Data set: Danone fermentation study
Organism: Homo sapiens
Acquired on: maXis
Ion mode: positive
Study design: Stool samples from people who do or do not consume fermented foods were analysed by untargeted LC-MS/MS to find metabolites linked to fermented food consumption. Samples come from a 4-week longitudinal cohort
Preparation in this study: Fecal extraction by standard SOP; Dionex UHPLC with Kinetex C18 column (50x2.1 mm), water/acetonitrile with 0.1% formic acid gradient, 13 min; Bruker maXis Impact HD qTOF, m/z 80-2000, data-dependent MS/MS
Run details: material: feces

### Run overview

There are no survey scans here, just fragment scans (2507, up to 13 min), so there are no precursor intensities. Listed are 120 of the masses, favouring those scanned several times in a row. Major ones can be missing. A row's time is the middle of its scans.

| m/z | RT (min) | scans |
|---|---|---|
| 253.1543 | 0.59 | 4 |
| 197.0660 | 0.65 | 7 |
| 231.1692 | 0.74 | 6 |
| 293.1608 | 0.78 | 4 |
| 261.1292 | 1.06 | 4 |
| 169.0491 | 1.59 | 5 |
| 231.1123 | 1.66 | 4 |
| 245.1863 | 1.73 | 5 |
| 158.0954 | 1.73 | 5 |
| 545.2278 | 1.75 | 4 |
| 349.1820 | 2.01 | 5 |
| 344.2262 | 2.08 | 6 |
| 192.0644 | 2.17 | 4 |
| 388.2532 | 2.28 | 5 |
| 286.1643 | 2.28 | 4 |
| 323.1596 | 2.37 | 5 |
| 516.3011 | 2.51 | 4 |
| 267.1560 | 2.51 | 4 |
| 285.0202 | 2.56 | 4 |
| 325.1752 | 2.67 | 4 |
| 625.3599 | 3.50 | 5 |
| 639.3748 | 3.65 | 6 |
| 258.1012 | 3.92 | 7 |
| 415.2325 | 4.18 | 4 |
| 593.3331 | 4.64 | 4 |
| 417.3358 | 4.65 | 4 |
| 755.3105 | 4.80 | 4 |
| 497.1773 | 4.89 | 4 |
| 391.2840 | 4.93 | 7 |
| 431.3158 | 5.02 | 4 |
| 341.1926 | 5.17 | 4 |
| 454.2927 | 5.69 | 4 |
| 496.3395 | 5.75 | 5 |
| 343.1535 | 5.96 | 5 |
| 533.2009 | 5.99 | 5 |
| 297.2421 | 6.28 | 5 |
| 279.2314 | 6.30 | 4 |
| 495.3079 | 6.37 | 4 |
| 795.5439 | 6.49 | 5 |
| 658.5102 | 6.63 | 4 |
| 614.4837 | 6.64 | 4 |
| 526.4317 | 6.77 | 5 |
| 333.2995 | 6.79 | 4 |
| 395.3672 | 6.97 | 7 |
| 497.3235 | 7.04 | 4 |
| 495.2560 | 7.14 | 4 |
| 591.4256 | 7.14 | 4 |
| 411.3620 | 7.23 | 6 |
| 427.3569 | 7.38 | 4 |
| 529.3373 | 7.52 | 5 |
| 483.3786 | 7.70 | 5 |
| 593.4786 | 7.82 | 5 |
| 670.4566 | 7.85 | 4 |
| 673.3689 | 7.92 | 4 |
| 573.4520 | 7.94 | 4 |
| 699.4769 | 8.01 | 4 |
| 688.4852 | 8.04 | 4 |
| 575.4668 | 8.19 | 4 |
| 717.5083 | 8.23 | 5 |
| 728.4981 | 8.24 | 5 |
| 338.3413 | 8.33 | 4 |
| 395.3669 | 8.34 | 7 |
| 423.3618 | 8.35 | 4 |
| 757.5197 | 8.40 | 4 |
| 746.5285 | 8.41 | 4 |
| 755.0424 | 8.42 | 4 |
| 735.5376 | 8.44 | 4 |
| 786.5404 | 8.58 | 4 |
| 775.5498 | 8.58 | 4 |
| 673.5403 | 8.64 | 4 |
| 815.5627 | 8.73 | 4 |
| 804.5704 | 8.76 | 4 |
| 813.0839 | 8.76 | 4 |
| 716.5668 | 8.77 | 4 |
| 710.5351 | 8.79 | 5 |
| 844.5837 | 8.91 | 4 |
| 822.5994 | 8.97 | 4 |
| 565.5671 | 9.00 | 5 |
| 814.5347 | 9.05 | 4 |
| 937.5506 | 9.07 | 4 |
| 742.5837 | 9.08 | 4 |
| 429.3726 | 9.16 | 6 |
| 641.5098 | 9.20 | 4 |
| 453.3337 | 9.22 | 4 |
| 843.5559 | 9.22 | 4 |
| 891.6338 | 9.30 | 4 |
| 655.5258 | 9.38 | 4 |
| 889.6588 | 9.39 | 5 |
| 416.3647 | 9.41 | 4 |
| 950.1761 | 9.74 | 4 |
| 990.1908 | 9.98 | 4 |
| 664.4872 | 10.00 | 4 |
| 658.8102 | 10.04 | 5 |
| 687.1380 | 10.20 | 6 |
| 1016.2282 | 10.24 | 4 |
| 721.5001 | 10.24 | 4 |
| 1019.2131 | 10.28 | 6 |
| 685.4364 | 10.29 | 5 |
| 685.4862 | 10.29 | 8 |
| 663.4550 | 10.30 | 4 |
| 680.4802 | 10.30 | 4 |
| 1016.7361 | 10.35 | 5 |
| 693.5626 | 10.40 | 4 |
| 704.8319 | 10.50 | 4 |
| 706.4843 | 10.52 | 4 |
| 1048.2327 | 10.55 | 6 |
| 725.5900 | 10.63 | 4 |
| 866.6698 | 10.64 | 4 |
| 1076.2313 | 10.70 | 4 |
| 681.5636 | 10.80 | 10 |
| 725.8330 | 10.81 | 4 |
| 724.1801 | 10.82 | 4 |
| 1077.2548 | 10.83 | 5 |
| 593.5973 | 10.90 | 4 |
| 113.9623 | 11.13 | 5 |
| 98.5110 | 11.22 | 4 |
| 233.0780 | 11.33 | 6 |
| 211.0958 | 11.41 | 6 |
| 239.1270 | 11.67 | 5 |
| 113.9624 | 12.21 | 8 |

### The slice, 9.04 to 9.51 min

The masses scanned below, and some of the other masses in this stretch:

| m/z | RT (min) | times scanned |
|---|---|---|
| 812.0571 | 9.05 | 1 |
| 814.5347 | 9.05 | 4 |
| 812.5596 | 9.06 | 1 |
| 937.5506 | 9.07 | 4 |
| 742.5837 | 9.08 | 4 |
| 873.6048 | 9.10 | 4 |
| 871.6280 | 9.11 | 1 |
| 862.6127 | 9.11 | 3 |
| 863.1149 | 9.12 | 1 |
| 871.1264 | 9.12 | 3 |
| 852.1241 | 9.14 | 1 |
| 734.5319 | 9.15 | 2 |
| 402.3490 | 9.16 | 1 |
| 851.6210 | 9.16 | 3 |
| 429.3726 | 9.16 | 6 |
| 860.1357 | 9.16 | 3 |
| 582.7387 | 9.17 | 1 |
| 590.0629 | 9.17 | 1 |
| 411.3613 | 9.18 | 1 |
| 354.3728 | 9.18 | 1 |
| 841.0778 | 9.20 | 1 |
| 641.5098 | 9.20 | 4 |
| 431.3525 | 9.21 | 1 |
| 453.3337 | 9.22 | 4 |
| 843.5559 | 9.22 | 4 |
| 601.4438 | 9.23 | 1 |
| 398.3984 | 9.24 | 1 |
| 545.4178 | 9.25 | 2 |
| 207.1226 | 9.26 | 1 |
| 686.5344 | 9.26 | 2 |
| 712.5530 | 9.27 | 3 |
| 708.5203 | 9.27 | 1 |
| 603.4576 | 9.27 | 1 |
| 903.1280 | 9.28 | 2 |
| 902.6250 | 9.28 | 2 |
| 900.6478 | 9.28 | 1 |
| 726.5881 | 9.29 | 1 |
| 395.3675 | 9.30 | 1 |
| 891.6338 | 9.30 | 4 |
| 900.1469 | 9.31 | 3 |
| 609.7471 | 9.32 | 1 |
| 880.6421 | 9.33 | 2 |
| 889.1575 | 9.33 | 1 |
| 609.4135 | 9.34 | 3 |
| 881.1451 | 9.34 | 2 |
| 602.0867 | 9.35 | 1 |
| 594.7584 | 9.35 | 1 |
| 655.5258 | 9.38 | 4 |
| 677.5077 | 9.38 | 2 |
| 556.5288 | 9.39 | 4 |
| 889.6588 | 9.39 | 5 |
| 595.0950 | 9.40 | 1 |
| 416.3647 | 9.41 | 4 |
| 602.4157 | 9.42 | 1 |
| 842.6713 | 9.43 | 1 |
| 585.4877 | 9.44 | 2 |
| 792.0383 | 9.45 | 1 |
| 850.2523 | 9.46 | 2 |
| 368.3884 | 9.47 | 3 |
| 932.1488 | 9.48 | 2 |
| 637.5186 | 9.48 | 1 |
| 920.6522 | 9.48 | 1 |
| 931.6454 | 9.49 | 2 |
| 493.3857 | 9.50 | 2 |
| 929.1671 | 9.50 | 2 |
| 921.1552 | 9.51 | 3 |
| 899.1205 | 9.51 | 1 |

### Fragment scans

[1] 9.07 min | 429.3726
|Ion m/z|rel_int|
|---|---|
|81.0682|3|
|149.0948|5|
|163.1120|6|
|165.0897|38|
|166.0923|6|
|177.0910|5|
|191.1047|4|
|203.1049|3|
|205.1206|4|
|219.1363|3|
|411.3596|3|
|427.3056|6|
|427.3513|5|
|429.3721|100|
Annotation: Composition C29H49O2+; not identified further.
Fragment ions:
- 149.0948 C10H13O+
- 165.0897 C10H13O2+
- 177.0910 C11H13O2+
- 191.1047 C12H15O2+
- 203.1049 C13H15O2+
- 205.1206 C13H17O2+
- 219.1363 C14H19O2+
- 411.3596 C29H47O+ loss of H2O
- 429.3721 C29H49O2+ (precursor)

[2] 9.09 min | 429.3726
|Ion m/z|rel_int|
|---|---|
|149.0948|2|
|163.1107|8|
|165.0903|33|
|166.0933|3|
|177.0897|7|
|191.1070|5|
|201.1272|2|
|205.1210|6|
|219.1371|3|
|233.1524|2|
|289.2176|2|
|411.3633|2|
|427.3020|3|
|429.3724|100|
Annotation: Composition C29H49O2+; not identified further. Likely class: Prenol lipids.
Fragment ions:
- 149.0948 C10H13O+
- 163.1107 C11H15O+
- 165.0903 C10H13O2+
- 177.0897 C11H13O2+
- 201.1272 C14H17O+
- 205.1210 C13H17O2+
- 219.1371 C14H19O2+
- 233.1524 C15H21O2+
- 429.3724 C29H49O2+ (precursor)

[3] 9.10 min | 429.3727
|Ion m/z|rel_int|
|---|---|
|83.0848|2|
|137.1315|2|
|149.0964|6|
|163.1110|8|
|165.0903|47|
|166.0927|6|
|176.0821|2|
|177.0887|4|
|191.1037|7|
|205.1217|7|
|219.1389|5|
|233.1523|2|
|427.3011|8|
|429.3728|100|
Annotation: Composition C29H49O2+; not identified further.
Ranked candidates for C29H48O2 [M+H]+:
- 0.26 Cc1c(C)c2c(c(C)c1O)CCC(C)(C=CCC(C)CCCC(C)CCCC(C)C)O2
- 0.74 not listed
Fragment ions:
- 83.0848 C6H11+
- 137.1315 C10H17+
- 163.1110 C11H15O+
- 165.0903 C10H13O2+
- 205.1217 C13H17O2+
- 233.1523 C15H21O2+
- 429.3728 C29H49O2+ (precursor)

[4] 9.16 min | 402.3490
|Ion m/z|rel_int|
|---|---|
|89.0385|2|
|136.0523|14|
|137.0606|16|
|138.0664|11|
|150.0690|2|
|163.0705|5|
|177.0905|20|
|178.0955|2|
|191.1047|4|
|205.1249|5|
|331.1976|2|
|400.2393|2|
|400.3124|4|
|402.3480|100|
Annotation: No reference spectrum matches. No formula scored well. Fragments with one fitting formula: 89.0385 C7H5+.

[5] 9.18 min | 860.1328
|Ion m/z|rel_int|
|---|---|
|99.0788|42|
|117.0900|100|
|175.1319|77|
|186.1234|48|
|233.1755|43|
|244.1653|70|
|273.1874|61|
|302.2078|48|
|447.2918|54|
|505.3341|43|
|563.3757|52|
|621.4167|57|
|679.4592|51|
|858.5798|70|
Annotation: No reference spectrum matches. No formula scored well.

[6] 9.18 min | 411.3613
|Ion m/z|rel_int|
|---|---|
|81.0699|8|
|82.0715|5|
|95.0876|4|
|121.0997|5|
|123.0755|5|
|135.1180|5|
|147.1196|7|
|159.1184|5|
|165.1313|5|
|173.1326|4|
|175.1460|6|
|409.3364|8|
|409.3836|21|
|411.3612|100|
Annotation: Composition C29H47O+; not identified further. A better scan would help confirm this.

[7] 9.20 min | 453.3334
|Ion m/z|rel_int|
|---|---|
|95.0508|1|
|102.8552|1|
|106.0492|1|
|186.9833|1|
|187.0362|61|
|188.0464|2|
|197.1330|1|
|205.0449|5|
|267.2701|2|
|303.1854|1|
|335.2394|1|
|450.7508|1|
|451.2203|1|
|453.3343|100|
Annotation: Best ion formula, uncertain: C30H45O3+. A better scan would help confirm this.

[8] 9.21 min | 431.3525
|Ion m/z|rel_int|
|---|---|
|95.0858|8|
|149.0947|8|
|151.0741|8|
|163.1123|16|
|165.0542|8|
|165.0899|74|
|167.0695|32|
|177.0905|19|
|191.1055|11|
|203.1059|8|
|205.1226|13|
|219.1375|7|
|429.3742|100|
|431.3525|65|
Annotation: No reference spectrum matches. No formula scored well. Fragments with one fitting formula: 95.0858 C7H11+.

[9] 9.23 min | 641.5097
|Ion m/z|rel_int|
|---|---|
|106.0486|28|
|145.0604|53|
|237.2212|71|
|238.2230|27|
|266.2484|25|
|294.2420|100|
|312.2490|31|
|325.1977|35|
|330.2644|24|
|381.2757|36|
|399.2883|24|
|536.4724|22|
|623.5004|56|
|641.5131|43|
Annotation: C36H69N2O7+; most likely C36H68N2O7 as [M+H]+. No structure assigned. Likely class: Carboxylic acids and derivatives.
Ranked candidates for C36H68N2O7 [M+H]+:
- 0.14 Topostin D (D640), CCCCCCCCCCCCCC(CC(=O)NCC(=O)NC(CO)C(=O)O)OC(=O)CCCCCCCCCCCC(C)C
- 0.14 CC(C)CCCCCCCCCCCC(=O)OC(CCCCCCCCCCC(C)C)CC(=O)NCC(=O)NC(CO)C(=O)O
- 0.04 NAGlySer 15:0/16:0, CCCCCCCCCCCCCCC(=O)OC(CCCCCCCC)CCCCCCC(=O)NCC(=O)NC(CO)C(=O)O
- 0.68 not listed
Fragment ions:
- 106.0486 C3H8NO3+
- 145.0604 C5H9N2O3+
- 237.2212 C16H29O+
- 294.2420 C18H32NO2+
- 325.1977 C18H29O5+
- 330.2644 C21H34N2O+•
- 641.5131 C36H69N2O7+ (precursor)

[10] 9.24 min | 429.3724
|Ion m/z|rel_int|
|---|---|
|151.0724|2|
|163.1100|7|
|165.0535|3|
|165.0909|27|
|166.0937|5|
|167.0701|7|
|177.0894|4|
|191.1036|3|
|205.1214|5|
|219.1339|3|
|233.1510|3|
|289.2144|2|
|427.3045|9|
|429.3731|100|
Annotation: Composition C29H49O2+; not identified further.
Fragment ions:
- 163.1100 C11H15O+
- 165.0909 C10H13O2+
- 177.0894 C11H13O2+
- 205.1214 C13H17O2+
- 289.2144 C19H29O2+
- 429.3731 C29H49O2+ (precursor)

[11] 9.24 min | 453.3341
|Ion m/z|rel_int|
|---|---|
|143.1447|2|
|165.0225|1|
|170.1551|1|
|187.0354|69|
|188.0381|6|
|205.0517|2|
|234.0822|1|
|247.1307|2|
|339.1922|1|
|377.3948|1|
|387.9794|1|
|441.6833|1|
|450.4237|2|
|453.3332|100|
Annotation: Best ion formula, uncertain: C28H46NaO3+.
Ranked candidates for C28H46O3 [M+Na]+:
- 0.11 Cc1c(O)cc2c(c1C=O)OC(C)(CCCC(C)CCCC(C)CCCC(C)C)CC2
- 0.10 Cc1cc(O)c(C=O)c2c1OC(C)(CCCC(C)CCCC(C)CCCC(C)C)CC2
- 0.06 CC(=O)c1c(O)ccc2c1OC(C)(CCCC(C)CCCC(C)CCCC(C)C)CC2
- 0.04 CC(=O)c1cc2c(cc1O)OC(C)(CCCC(C)CCCC(C)CCCC(C)C)CC2
- 0.69 not listed
Fragment ions:
- 187.0354 C9H8NaO3+
- 453.3332 C28H46NaO3+ (precursor)

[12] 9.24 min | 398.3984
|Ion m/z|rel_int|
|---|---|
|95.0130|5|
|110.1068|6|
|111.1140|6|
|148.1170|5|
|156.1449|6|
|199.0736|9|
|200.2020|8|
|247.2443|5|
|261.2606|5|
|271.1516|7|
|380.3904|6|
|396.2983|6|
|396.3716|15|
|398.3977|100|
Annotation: Best ion formula, uncertain: C25H52NO2+.

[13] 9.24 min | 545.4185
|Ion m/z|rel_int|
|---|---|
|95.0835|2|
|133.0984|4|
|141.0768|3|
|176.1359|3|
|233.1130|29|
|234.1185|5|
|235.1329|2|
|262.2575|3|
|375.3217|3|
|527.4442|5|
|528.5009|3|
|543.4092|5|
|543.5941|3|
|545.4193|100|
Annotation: Best ion formula, uncertain: C34H57O5+.

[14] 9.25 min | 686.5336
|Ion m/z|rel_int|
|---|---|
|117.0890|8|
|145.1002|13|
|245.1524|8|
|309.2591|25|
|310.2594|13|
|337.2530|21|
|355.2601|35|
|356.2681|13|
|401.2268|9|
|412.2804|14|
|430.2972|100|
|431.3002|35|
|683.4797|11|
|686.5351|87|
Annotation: Composition C42H72NO6+; not identified further. A better scan would help confirm this.

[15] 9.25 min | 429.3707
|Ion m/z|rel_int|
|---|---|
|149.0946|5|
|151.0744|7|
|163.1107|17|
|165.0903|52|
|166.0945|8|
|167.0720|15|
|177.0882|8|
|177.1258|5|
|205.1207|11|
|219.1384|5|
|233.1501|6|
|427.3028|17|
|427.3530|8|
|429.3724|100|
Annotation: Best ion formula, uncertain: C29H49O2+.
Fragment ions:
- 149.0946 C10H13O+
- 151.0744 C9H11O2+
- 163.1107 C11H15O+
- 165.0903 C10H13O2+
- 177.1258 C12H17O+
- 205.1207 C13H17O2+
- 429.3724 C29H49O2+ (precursor)

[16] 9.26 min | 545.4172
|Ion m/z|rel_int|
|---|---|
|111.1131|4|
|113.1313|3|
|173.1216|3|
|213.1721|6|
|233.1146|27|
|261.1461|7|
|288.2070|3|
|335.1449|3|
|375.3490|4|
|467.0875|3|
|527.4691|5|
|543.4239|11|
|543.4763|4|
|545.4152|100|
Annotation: Best ion formula, uncertain: C34H57O5+. A better scan would help confirm this.

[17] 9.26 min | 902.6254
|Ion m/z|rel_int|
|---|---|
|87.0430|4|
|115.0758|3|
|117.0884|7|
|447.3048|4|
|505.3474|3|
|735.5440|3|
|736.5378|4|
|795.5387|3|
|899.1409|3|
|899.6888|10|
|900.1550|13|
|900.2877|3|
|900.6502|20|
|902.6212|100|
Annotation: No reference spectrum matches. No formula scored well. Fragments with one fitting formula: 87.0430 C4H7O2+.

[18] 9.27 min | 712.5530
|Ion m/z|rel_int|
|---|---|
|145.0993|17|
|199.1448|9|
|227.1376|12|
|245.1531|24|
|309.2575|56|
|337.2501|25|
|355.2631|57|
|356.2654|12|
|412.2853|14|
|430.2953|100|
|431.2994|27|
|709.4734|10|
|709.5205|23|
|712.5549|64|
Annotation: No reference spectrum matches. No formula scored well.

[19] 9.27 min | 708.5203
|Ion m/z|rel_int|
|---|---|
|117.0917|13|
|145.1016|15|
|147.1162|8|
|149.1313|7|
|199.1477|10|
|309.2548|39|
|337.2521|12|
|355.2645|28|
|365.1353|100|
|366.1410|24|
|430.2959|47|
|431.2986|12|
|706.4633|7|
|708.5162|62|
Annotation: Best ion formula, uncertain: C42H71NNaO6+. This ion alone may not settle the call.

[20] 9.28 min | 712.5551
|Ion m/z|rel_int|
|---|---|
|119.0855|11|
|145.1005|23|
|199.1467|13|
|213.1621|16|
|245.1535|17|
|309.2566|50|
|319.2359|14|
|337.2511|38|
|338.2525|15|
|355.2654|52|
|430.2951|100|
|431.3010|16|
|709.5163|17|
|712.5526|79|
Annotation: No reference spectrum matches. No formula scored well. Fragments with one fitting formula: 145.1005 C11H13+, 119.0855 C9H11+.

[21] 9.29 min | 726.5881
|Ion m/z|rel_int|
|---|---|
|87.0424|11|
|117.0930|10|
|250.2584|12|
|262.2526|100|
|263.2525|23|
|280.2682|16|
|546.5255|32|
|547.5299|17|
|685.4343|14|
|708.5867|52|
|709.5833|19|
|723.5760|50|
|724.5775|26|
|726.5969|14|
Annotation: Composition C42H80NO8+; not identified further. A better scan would help confirm this.

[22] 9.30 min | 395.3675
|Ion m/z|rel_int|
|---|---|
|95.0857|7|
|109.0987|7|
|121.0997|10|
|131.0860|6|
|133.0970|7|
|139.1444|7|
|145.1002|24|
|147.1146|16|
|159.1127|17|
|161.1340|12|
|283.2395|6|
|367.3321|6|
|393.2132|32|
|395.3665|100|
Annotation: Composition C29H47+; not identified further. A better scan would help confirm this.

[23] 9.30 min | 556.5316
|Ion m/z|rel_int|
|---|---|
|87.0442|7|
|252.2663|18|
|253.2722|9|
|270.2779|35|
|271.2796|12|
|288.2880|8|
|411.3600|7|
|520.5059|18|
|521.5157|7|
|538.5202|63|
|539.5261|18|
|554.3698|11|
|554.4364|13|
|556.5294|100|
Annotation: Best ion formula, uncertain: C34H70NO4+.

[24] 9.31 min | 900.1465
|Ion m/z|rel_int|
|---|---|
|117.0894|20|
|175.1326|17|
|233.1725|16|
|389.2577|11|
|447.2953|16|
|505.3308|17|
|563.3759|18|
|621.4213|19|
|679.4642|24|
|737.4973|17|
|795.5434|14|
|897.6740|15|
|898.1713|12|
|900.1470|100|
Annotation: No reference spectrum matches. No formula scored well.

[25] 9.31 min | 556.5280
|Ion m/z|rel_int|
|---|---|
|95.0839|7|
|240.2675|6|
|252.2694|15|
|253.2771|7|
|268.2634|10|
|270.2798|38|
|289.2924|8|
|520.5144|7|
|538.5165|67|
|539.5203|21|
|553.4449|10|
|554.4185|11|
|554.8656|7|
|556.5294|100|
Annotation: Probably Cer 34:0;O3, C34H69NO4, as [M+H]+.

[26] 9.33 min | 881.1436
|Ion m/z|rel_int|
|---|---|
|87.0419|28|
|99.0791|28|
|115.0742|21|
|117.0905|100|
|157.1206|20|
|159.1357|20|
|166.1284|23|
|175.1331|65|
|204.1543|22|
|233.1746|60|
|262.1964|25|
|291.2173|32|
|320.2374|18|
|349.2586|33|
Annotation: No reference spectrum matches. No formula scored well. Fragments with one fitting formula: 117.0905 C6H13O2+.

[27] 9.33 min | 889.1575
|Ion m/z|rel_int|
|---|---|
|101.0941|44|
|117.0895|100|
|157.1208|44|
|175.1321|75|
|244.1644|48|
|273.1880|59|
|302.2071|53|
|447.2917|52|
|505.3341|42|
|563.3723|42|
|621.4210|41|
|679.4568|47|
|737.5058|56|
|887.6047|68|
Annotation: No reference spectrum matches. No formula scored well.

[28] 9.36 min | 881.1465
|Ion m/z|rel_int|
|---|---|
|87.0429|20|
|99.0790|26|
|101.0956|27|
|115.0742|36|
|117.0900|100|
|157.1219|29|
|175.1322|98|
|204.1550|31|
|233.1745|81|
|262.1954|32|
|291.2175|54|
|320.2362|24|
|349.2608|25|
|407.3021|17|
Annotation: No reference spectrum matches. No formula scored well. Fragments with one fitting formula: 157.1219 C9H17O2+, 101.0956 C6H13O+, 87.0429 C4H7O2+.

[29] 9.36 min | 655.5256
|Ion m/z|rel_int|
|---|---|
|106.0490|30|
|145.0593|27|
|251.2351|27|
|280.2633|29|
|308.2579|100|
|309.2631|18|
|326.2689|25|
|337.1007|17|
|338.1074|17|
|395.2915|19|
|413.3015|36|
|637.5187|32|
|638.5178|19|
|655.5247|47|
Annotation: C37H71N2O7+; most likely C37H70N2O7 as [M+H]+. No structure assigned. Likely class: Carboxylic acids and derivatives.
Fragment ions:
- 106.0490 C3H8NO3+
- 145.0593 C5H9N2O3+
- 251.2351 C17H31O+
- 280.2633 C18H34NO+
- 308.2579 C19H34NO2+
- 326.2689 C19H36NO3+
- 638.5178 C37H70N2O6+•
- 655.5247 C37H71N2O7+ (precursor)

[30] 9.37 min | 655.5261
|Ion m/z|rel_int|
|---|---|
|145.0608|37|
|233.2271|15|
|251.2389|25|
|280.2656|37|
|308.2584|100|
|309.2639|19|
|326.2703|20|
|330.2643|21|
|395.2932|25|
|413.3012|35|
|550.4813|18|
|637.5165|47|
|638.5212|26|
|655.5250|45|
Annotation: C37H71N2O7+; most likely C37H70N2O7 as [M+H]+. No structure assigned.

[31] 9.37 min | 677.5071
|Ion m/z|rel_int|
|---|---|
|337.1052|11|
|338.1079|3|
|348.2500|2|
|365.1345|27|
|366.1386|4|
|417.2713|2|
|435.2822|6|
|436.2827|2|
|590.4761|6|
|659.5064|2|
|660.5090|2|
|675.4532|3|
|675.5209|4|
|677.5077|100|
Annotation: Comes out with scan 29, and the two masses fit one molecule, C37H70N2O7, as [M+H]+ there and [M+Na]+ here. So this ion is probably C37H70N2NaO7+.

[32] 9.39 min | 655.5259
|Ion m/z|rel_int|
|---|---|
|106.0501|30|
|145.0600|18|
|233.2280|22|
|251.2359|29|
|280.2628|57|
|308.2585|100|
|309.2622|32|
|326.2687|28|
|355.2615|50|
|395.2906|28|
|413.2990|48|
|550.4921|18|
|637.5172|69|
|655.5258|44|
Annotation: Composition C37H71N2O7+; not identified further.

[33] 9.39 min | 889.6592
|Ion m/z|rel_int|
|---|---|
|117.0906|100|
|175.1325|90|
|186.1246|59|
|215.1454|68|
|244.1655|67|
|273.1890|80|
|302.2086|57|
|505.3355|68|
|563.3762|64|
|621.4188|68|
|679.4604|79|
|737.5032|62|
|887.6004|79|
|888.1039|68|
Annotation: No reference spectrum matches. No formula scored well. Fragments with one fitting formula: 117.0906 C6H13O2+.

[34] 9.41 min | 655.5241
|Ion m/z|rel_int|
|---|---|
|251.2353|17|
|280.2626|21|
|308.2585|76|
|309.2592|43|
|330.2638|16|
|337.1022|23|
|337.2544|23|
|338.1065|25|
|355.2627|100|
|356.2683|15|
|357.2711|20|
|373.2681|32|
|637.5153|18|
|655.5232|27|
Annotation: C37H71N2O7+; most likely C37H70N2O7 as [M+H]+. No structure assigned.
Fragment ions:
- 251.2353 C17H31O+
- 280.2626 C18H34NO+
- 330.2638 C18H36NO4+
- 355.2627 C24H35O2+
- 357.2711 C19H37N2O4+
- 373.2681 C19H37N2O5+

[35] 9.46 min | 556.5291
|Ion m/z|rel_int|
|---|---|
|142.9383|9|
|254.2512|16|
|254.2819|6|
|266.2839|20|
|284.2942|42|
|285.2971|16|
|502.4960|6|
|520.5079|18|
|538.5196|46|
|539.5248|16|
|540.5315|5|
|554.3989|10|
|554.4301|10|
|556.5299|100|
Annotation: Composition C34H70NO4+; not identified further. A better scan would help confirm this.

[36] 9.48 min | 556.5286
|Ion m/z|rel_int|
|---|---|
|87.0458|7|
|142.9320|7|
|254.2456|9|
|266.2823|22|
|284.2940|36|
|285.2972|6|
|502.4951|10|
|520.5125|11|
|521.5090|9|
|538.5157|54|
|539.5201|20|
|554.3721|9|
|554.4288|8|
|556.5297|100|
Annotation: C34H70NO4+; most likely C34H69NO4 as [M+H]+. No structure assigned. A better scan would help confirm this.
Fragment ions:
- 254.2456 C16H32NO+
- 266.2823 C18H36N+
- 284.2940 C18H38NO+
- 502.4951 C34H64NO+ loss of 3 H2O
- 538.5157 C34H68NO3+ loss of H2O
- 556.5297 C34H70NO4+ (precursor)

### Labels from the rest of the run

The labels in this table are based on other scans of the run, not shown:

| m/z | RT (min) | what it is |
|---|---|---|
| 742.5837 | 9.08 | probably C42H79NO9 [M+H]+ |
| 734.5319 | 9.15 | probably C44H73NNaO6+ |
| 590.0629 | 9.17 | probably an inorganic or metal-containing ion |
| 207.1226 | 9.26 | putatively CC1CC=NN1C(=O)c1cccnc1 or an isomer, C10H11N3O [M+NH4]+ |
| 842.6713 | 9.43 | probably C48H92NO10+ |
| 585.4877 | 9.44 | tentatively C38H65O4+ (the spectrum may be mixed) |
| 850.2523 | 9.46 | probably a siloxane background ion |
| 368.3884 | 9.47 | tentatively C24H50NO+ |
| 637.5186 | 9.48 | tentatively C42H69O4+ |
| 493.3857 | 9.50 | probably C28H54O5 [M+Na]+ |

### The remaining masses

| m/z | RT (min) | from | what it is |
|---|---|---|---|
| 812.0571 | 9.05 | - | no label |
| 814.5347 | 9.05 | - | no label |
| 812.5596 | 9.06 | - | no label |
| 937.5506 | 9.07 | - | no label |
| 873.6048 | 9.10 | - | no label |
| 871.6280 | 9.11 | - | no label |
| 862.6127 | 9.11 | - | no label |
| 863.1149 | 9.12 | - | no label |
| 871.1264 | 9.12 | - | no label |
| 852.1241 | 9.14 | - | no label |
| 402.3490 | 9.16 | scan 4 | no label |
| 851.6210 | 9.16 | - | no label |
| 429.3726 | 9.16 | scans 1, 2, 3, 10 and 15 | C29H49O2+ |
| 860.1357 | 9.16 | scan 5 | no label |
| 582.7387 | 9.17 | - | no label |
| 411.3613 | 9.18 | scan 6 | probably C29H47O+ |
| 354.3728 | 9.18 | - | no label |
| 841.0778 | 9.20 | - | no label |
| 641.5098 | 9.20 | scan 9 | probably C36H68N2O7 [M+H]+ |
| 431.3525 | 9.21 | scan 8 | no label |
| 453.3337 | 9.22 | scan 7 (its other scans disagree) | tentatively C30H45O3+ |
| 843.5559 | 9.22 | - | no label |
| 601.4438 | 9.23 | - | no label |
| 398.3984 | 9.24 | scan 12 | tentatively C25H52NO2+ |
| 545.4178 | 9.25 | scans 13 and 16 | tentatively C34H57O5+ |
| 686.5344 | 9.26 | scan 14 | probably C42H72NO6+ |
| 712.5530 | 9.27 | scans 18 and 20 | no label |
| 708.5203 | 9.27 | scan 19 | tentatively C42H71NNaO6+ |
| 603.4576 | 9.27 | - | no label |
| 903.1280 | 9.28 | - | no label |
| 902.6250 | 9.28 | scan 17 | no label |
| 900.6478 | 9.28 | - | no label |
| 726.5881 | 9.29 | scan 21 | probably C42H80NO8+ |
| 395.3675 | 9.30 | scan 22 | probably C29H47+ |
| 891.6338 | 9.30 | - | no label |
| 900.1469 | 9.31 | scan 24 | no label |
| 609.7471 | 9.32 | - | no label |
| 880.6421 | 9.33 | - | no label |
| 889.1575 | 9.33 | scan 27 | no label |
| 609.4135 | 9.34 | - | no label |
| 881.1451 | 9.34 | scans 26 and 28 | no label |
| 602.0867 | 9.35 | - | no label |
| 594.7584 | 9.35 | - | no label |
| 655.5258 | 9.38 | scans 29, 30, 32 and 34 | probably C37H70N2O7 [M+H]+ |
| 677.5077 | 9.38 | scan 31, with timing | probably [M+Na]+ of the molecule that gives 655.5258 (C37H70N2O7) |
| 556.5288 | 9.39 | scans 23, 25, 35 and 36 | likely Cer 34:0;O3, C34H69NO4 [M+H]+ |
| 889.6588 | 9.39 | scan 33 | no label |
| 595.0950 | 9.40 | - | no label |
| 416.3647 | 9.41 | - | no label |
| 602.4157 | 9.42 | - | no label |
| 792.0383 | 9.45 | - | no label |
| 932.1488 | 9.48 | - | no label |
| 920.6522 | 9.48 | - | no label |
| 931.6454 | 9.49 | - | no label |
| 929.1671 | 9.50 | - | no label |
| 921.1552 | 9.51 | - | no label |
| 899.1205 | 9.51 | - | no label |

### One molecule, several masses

- At 9.38 min, 2 masses probably come from one molecule, C37H70N2O7: 655.5258 [M+H]+ and 677.5077 [M+Na]+.